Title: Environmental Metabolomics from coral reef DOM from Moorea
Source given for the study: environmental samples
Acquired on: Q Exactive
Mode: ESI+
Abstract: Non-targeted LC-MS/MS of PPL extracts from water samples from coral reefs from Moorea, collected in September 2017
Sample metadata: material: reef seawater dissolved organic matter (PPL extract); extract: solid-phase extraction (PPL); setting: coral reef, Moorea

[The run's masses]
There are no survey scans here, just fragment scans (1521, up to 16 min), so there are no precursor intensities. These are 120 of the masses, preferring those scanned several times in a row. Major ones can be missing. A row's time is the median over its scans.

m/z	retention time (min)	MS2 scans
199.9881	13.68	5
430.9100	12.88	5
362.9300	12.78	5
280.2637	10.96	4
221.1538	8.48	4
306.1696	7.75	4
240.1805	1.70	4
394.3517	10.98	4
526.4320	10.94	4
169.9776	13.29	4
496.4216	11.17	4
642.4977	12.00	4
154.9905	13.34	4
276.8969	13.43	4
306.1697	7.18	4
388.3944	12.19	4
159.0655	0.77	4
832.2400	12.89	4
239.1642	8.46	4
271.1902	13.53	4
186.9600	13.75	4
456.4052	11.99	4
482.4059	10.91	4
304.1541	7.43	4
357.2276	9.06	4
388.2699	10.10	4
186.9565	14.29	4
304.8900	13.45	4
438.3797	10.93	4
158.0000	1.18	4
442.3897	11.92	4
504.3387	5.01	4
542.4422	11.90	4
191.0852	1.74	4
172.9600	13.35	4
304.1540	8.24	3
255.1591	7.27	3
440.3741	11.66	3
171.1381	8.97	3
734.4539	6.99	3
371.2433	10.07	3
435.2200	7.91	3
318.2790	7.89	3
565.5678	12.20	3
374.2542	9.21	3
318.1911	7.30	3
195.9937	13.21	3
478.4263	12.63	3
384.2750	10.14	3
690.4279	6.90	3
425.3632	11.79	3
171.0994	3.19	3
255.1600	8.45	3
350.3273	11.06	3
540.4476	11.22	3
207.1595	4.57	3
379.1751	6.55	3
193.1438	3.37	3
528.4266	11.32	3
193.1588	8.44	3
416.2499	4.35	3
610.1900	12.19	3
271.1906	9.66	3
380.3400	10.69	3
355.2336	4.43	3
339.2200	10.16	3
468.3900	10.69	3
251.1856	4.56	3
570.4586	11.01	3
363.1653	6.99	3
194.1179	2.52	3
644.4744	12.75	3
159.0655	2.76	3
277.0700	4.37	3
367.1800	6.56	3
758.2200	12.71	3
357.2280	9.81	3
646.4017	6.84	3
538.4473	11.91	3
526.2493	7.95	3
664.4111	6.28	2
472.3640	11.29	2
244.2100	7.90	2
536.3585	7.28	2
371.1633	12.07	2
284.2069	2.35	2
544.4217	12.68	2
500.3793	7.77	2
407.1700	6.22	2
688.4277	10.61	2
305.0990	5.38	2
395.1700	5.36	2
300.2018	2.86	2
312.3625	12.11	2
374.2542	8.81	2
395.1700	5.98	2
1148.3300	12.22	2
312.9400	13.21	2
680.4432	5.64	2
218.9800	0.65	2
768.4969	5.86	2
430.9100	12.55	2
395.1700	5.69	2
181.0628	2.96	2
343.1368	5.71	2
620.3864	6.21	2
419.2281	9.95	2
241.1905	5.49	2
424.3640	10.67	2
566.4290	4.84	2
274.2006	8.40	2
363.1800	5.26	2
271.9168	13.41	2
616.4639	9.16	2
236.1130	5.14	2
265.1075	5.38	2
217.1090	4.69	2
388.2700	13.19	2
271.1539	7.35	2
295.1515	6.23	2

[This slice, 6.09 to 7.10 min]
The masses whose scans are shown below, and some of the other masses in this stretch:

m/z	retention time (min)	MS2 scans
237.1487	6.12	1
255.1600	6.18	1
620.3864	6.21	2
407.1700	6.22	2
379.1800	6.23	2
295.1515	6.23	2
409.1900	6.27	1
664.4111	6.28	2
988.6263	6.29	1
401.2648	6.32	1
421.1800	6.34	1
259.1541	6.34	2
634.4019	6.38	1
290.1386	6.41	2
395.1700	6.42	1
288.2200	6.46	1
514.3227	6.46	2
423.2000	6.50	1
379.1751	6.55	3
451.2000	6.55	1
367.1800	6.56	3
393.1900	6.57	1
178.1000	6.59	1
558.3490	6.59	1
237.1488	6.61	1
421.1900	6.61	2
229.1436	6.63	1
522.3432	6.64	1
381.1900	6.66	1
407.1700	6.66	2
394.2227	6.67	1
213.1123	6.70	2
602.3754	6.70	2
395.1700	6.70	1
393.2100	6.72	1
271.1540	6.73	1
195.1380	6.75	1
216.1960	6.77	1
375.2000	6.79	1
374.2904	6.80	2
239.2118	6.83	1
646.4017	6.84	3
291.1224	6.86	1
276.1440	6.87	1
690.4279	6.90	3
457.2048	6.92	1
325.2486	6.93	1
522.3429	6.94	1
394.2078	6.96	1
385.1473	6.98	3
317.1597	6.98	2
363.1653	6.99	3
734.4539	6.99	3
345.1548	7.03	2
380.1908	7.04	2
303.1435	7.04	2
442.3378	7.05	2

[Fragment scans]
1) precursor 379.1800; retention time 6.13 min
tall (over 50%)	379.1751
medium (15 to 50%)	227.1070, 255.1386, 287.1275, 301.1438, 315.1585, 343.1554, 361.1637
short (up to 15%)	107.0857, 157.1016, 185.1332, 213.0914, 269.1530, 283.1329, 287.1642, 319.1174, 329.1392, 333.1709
Likely calcium adduct ion: CaC16H34NO4Cl+.

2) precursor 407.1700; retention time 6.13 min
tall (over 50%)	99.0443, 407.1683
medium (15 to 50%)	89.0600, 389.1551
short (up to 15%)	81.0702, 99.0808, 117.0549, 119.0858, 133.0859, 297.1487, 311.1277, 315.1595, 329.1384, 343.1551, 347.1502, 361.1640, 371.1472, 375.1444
Ion C21H27O8+, likely [M+H]+ of C21H26O8; structure open.
Fragment ions:
  407.1683: precursor
  375.1444: C20H23O7+ loss of CH4O
  361.1640: C20H25O6+ loss of CH2O2
  347.1502: C19H23O6+ loss of C2H4O2
  343.1551: C20H23O5+ loss of CH2O2 + H2O
  329.1384: C19H21O5+ loss of C2H6O3
  315.1595: C19H23O4+ loss of C2H4O4
  311.1277: C19H19O4+
  297.1487: C19H21O3+
  133.0859: C6H13O3+
  119.0858: C9H11+
  117.0549: C5H9O3+
  99.0808: C6H11O+
  99.0443: C5H7O2+
  89.0600: C4H9O2+
  81.0702: C6H9+

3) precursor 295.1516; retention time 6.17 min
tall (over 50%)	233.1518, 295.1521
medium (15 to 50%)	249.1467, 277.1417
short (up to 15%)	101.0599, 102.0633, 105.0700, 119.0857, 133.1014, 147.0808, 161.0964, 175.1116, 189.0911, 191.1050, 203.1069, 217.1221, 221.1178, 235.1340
Best ion formula, uncertain: C14H24NaO5+.
Fragment ions:
  295.1521: precursor
  277.1417: C14H22NaO4+ loss of H2O
  249.1467: C13H22NaO3+ loss of CH2O2
  233.1518: C13H22NaO2+ loss of CH2O3
  217.1221: C14H17O2+
  191.1050: C10H16NaO2+
  101.0599: C5H9O2+

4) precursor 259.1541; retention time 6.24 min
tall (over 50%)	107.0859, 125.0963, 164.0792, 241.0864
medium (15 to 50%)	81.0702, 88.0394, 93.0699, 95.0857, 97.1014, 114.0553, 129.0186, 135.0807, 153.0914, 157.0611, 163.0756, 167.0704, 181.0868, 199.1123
Ion C13H23O5+, likely [M+H]+ of C13H22O5; structure open.
Fragment ions:
  181.0868: C10H13O3+
  163.0756: C10H11O2+
  153.0914: C9H13O2+
  135.0807: C9H11O+
  129.0186: C5H5O4+
  125.0963: C8H13O+
  107.0859: C8H11+
  97.1014: C7H13+
  95.0857: C7H11+
  93.0699: C7H9+
  81.0702: C6H9+

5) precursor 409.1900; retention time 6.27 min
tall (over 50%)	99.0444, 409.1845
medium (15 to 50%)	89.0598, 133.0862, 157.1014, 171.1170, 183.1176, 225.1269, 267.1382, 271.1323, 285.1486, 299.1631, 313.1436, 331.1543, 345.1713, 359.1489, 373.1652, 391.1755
Low-mass fragments fit 171.1170 C13H15+, 157.1014 C12H13+, 133.0862 C6H13O3+, 99.0444 C5H7O2+, 89.0598 C4H9O2+. Commonly read as 133.0862 (polyethylene glycol unit), 89.0598 (polyethylene glycol unit), though other structures fit. Formula: undetermined. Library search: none.

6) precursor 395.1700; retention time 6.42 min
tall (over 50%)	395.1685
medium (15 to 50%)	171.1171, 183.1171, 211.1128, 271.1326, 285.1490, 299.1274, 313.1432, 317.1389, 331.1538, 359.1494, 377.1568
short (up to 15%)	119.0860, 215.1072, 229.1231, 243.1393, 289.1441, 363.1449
Ion C20H27O8+, likely [M+H]+ of C20H26O8; structure open.
Fragment ions:
  395.1685: precursor
  363.1449: C19H23O7+ loss of CH4O
  359.1494: C20H23O6+ loss of 2 H2O
  331.1538: C19H23O5+ loss of CH2O2 + H2O
  317.1389: C18H21O5+ loss of C2H6O3
  313.1432: C19H21O4+
  299.1274: C18H19O4+
  289.1441: C17H21O4+
  285.1490: C18H21O3+
  271.1326: C17H19O3+
  243.1393: C16H19O2+
  229.1231: C15H17O2+
  215.1072: C14H15O2+
  211.1128: C15H15O+
  183.1171: C14H15+
  171.1171: C13H15+
  119.0860: C9H11+

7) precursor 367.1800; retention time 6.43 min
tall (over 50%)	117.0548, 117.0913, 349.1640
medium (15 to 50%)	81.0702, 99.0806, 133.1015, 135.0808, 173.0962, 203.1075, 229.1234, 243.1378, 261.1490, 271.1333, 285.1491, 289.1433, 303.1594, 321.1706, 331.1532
Low-mass fragments fit 135.0808 C9H11O+, 133.1015 C10H13+, 117.0913 C6H13O2+, 117.0548 C5H9O3+, 99.0806 C6H11O+, 81.0702 C6H9+. Formula: undetermined. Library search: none.

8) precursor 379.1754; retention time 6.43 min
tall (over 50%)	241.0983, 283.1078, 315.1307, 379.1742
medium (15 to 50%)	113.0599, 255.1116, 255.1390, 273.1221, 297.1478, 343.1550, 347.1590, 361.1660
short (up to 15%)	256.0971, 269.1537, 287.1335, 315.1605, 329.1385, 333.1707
Ion C20H27O7+, likely [M+H]+ of C20H26O7; structure open.

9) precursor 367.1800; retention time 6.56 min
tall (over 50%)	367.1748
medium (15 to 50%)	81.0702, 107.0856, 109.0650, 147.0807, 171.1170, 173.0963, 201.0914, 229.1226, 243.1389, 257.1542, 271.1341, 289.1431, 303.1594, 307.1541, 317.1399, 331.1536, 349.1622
Likely calcium adduct ion: CaC18H31O5+.

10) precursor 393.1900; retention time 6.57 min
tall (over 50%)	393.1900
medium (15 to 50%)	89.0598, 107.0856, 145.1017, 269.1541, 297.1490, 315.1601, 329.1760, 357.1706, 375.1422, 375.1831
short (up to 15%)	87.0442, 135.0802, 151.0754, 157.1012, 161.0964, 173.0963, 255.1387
Best ion formula, uncertain: C21H29O7+.
Possible structures for C21H28O7 [M+H]+ (probability):
  COC1=C(C)C2CC(=O)OC3C(O)C4C(C)CC(O)C(=O)C4(C)C(C1=O)C23C 9%
  Nothospondin, COC1=C(C)C2CC(=O)OC3CC4C(C)C(O)C(O)C(=O)C4(C)C(C1=O)C32C 7%
  none of these 84%
Fragment ions:
  393.1900: precursor
  357.1706: C21H25O5+ loss of 2 H2O
  329.1760: C20H25O4+ loss of CH2O2 + H2O
  315.1601: C19H23O4+ loss of C2H6O3
  297.1490: C19H21O3+
  269.1541: C18H21O2+
  255.1387: C17H19O2+
  173.0963: C12H13O+
  161.0964: C11H13O+
  157.1012: C12H13+
  151.0754: C9H11O2+
  145.1017: C11H13+
  135.0802: C9H11O+
  107.0856: C8H11+
  89.0598: C4H9O2+
  87.0442: C4H7O2+

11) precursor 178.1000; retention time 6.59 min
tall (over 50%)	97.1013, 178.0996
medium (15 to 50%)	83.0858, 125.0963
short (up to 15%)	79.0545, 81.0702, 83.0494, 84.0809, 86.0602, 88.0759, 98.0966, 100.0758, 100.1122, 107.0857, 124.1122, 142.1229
Tentatively 8-chlorooctanamide, NC(=O)CCCCCCCCl (C8H16ClNO, [M+H]+). Class: Fatty Acyls.
Possible structures for C8H16ClNO [M+H]+ (probability):
  8-chlorooctanamide, NC(=O)CCCCCCCCl 64%
  none of these 36%
Fragment ions:
  178.0996: precursor
  142.1229: C8H16NO+ loss of HCl
  100.1122: C6H14N+ loss of C2H3ClO
  100.0758: C5H10NO+ loss of C3H7Cl
  97.1013: C7H13+ loss of CH4ClNO
  86.0602: C4H8NO+ loss of C4H9Cl
  83.0858: C6H11+ loss of C2H6ClNO
  81.0702: C6H9+
  79.0545: C6H7+

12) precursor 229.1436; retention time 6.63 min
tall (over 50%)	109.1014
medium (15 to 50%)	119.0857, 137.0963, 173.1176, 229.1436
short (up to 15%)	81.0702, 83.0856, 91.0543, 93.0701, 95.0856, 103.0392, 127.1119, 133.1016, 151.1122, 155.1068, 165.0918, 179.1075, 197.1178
Ion C12H21O4+, likely [M+H]+ of C12H20O4; structure open.
Fragment ions:
  229.1436: precursor
  197.1178: C11H17O3+ loss of CH4O
  179.1075: C11H15O2+
  173.1176: C9H17O3+ loss of C3H4O
  165.0918: C10H13O2+
  155.1068: C9H15O2+ loss of C3H6O2
  137.0963: C9H13O+ loss of C3H8O3
  133.1016: C10H13+
  127.1119: C8H15O+
  119.0857: C9H11+
  109.1014: C8H13+
  103.0392: C4H7O3+
  95.0856: C7H11+
  93.0701: C7H9+
  91.0543: C7H7+
  83.0856: C6H11+
  81.0702: C6H9+

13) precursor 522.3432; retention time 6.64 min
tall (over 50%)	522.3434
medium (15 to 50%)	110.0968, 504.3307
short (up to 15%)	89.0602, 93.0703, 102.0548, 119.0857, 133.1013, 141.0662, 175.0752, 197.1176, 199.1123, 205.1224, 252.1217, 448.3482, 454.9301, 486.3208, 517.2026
Best ion formula, uncertain: C29H48NO7+. A better scan would help confirm this.
Fragment ions:
  522.3434: precursor
  504.3307: C29H46NO6+ loss of H2O
  486.3208: C29H44NO5+ loss of 2 H2O
  205.1224: C13H17O2+
  199.1123: C14H15O+
  197.1176: C11H17O3+
  175.0752: C11H11O2+
  133.1013: C10H13+
  119.0857: C9H11+
  110.0968: C7H12N+
  102.0548: C4H8NO2+
  93.0703: C7H9+

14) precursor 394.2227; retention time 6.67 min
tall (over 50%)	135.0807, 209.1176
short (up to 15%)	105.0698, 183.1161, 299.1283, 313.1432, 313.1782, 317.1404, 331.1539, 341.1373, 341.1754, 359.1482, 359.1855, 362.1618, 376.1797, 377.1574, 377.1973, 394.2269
[M+NH4]+ of C21H28O6; probably Bisphenol A bis(2,3-dihydroxypropyl) ether, CC(C)(c1ccc(OCC(O)CO)cc1)c1ccc(OCC(O)CO)cc1 or a near isomer. Class: Benzene and substituted derivatives.
Possible structures for C21H28O6 [M+NH4]+ (probability):
  Bisphenol A bis(2,3-dihydroxypropyl) ether, CC(C)(c1ccc(OCC(O)CO)cc1)c1ccc(OCC(O)CO)cc1 44%
  none of these 56%
Fragment ions:
  394.2269: precursor
  377.1973: C21H29O6+ loss of NH3
  359.1855: C21H27O5+ loss of H2O + NH3
  341.1754: C21H25O4+ loss of 2 H2O + NH3
  331.1539: C19H23O5+
  209.1176: C12H17O3+
  135.0807: C9H11O+

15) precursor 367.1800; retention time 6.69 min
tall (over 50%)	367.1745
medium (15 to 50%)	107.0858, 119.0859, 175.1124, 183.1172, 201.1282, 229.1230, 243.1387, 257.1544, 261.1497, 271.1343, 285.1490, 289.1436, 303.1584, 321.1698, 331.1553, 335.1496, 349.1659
Low-mass fragments fit 119.0859 C9H11+, 107.0858 C8H11+. Formula: undetermined. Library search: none.

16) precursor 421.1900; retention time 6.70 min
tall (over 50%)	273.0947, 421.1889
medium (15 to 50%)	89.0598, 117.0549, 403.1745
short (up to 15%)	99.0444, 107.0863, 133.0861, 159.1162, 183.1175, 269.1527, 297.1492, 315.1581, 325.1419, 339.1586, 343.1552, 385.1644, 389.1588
Low-mass fragments fit 133.0861 C6H13O3+, 117.0549 C5H9O3+, 107.0863 C8H11+, 99.0444 C5H7O2+, 89.0598 C4H9O2+. Commonly read as 89.0598 (polyethylene glycol unit), though other structures fit. Formula: undetermined. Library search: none.

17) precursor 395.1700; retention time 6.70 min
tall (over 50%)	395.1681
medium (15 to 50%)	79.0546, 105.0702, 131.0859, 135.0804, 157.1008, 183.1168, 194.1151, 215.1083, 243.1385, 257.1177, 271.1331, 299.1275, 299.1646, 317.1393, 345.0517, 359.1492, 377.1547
Ion C20H27O8+, likely [M+H]+ of C20H26O8; structure open.
Possible structures for C20H26O8 [M+H]+ (probability):
  C=C1CC2OC(=O)C(C)C2C(CC(=O)O)(C(=O)OC)C1CCC(C)=CC(=O)O 15%
  Glaucarubolone, CC1=CC(=O)C(O)C2(C)C1CC1OC(=O)C(O)C3C(C)C(O)C4(O)OCC13C42 6%
  none of these 79%
Fragment ions:
  395.1681: precursor
  359.1492: C20H23O6+ loss of 2 H2O
  317.1393: C18H21O5+ loss of C2H6O3
  299.1646: C19H23O3+ loss of CH4O5
  299.1275: C18H19O4+
  271.1331: C17H19O3+
  257.1177: C16H17O3+
  243.1385: C16H19O2+
  183.1168: C14H15+
  157.1008: C12H13+
  135.0804: C9H11O+
  131.0859: C10H11+
  105.0702: C8H9+
  79.0546: C6H7+

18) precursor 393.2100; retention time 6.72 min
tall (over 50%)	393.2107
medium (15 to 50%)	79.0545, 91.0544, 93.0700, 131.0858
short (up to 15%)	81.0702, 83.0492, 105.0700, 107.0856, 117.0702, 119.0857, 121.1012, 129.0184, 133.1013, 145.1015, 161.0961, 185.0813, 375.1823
Ion C18H33O9+, likely [M+H]+ of C18H32O9; structure open. Class: Carboxylic acids and derivatives. A better scan would help confirm this.
Fragment ions:
  393.2107: precursor
  185.0813: C9H13O4+
  161.0961: C11H13O+
  145.1015: C11H13+
  133.1013: C10H13+
  131.0858: C10H11+
  129.0184: C5H5O4+
  121.1012: C9H13+
  119.0857: C9H11+
  117.0702: C9H9+
  107.0856: C8H11+
  105.0700: C8H9+
  93.0700: C7H9+
  91.0544: C7H7+
  83.0492: C5H7O+
  81.0702: C6H9+
  79.0545: C6H7+

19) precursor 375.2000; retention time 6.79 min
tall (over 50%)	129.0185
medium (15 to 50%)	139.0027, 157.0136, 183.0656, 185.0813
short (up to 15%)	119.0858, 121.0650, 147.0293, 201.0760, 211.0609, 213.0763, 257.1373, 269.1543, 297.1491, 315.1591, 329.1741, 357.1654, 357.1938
Ion C18H31O8+, likely [M+H]+ of C18H30O8; structure open. Class: Carboxylic acids and derivatives.
Fragment ions:
  213.0763: C10H13O5+
  201.0760: C9H13O5+
  185.0813: C9H13O4+
  183.0656: C9H11O4+
  157.0136: C6H5O5+
  147.0293: C5H7O5+
  129.0185: C5H5O4+

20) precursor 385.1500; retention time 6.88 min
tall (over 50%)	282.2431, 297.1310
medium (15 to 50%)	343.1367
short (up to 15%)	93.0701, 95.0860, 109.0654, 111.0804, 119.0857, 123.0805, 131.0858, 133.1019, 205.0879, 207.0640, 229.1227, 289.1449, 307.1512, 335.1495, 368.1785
Low-mass fragments fit 133.1019 C10H13+, 131.0858 C10H11+, 119.0857 C9H11+, 109.0654 C7H9O+, 95.0860 C7H11+, 93.0701 C7H9+. Formula: undetermined. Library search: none.

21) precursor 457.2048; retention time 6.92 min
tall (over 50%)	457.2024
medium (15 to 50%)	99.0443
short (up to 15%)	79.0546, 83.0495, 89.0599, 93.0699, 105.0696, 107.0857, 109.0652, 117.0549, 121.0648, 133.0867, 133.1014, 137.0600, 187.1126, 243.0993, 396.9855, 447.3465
Low-mass fragments fit 133.1014 C10H13+, 133.0867 C6H13O3+, 117.0549 C5H9O3+, 109.0652 C7H9O+, 107.0857 C8H11+, 105.0696 C8H9+, 99.0443 C5H7O2+, 93.0699 C7H9+, 89.0599 C4H9O2+, 83.0495 C5H7O+, 79.0546 C6H7+. Commonly read as 133.0867 (polyethylene glycol unit), 89.0599 (polyethylene glycol unit), though other structures fit. Formula: undetermined. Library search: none.

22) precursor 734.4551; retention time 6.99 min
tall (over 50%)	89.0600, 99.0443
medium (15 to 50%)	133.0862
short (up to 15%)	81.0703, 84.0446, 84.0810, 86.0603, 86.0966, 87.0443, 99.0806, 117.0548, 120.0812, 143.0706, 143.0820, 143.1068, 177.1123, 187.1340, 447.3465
Ion C33H68NO16+, likely [M+NH4]+ of C33H64O16; structure open. A better scan would help confirm this.
Fragment ions:
  187.1340: C10H19O3+
  177.1123: C8H17O4+
  143.1068: C8H15O2+
  133.0862: C6H13O3+
  117.0548: C5H9O3+
  99.0806: C6H11O+
  99.0443: C5H7O2+
  89.0600: C4H9O2+
  87.0443: C4H7O2+
  81.0703: C6H9+

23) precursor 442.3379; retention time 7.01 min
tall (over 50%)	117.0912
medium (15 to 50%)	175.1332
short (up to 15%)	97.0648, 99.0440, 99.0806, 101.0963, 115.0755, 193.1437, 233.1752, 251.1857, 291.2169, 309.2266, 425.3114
[M+NH4]+ of C21H44O8, probably PPG (7), CC(O)COC(C)COC(C)COC(C)COC(C)COC(C)COC(C)CO. Class: Organooxygen compounds.
Possible structures for C21H44O8 [M+NH4]+ (probability):
  PPG (7), CC(O)COC(C)COC(C)COC(C)COC(C)COC(C)COC(C)CO 76%
  CC(O)COCC(C)OCC(C)OCC(C)OCC(C)OCC(C)OCC(C)O 4%
  none of these 20%
Fragment ions:
  425.3114: C21H45O8+ loss of NH3
  251.1857: C12H27O5+
  233.1752: C12H25O4+
  175.1332: C9H19O3+
  117.0912: C6H13O2+
  115.0755: C6H11O2+

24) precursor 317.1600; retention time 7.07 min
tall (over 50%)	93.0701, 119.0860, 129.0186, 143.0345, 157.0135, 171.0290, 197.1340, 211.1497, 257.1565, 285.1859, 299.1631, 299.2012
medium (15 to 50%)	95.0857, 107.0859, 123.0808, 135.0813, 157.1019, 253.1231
Ion C15H25O7+, likely [M+H]+ of C15H24O7; structure open. Class: Carboxylic acids and derivatives. A better scan would help confirm this.
Fragment ions:
  171.0290: C7H7O5+
  157.1019: C12H13+
  157.0135: C6H5O5+
  143.0345: C6H7O4+
  135.0813: C9H11O+
  129.0186: C5H5O4+
  123.0808: C8H11O+
  119.0860: C9H11+
  107.0859: C8H11+
  95.0857: C7H11+
  93.0701: C7H9+

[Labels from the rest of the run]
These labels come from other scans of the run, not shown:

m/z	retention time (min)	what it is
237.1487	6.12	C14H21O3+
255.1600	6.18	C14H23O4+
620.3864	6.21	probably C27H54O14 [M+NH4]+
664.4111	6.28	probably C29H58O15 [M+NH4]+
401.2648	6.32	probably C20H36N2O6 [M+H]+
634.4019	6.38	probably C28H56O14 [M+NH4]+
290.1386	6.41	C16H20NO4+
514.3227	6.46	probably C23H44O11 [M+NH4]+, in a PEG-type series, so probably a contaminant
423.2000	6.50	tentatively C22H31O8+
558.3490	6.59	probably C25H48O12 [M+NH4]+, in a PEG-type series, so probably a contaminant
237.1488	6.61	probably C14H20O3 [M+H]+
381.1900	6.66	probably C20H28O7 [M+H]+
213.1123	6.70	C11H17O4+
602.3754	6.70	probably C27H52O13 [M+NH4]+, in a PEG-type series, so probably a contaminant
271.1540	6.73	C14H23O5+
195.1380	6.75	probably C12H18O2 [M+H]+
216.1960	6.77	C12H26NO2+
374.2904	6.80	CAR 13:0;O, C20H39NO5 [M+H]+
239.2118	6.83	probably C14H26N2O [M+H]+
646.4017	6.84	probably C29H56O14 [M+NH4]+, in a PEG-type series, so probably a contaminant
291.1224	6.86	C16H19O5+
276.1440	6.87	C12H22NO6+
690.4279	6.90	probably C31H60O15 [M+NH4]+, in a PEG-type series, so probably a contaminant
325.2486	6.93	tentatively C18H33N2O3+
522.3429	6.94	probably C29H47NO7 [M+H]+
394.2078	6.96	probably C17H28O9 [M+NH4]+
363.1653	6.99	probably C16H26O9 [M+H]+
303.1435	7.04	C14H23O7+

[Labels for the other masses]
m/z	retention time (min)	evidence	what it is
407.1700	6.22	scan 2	probably C21H26O8 [M+H]+
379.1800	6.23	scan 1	probably a calcium adduct ion
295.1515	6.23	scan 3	tentatively C14H24NaO5+
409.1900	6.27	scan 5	unlabelled
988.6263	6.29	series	probably an ethoxylated polymer, one of a series with steps of C2H4O
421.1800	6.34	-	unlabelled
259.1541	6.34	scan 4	probably C13H22O5 [M+H]+
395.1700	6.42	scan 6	probably C20H26O8 [M+H]+
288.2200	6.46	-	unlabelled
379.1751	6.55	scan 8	probably C20H26O7 [M+H]+
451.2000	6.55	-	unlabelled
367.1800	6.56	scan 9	probably a calcium adduct ion
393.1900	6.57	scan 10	tentatively C21H29O7+
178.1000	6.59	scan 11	tentatively 8-chlorooctanamide, C8H16ClNO [M+H]+
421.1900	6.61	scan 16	unlabelled
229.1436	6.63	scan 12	probably C12H20O4 [M+H]+
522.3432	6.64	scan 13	tentatively C29H48NO7+
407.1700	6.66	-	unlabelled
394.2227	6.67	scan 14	likely Bisphenol A bis(2,3-dihydroxypropyl) ether or an isomer, C21H28O6 [M+NH4]+, usually a lab contaminant
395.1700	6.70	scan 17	probably C20H26O8 [M+H]+
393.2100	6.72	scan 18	probably C18H32O9 [M+H]+
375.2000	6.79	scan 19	probably C18H30O8 [M+H]+
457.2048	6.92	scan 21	unlabelled
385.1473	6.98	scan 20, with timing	probably [M+Na]+ of the molecule that gives 363.1653 (C16H26O9)
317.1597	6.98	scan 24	probably C15H24O7 [M+H]+
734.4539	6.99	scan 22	probably C33H64O16 [M+NH4]+, in a PEG-type series, so probably a contaminant
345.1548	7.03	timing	probably [M+H-H2O]+ of the molecule that gives 363.1653 (C16H26O9)
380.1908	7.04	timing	probably [M+NH4]+ of the molecule that gives 363.1653 (C16H26O9)
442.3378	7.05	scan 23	likely PPG (7), C21H44O8 [M+NH4]+, usually a lab contaminant

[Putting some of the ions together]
- At 6.99 min, 4 masses probably come from one molecule, C16H26O9: 363.1653 [M+H]+, 385.1473 [M+Na]+, 380.1908 [M+NH4]+ and 345.1548 [M+H-H2O]+.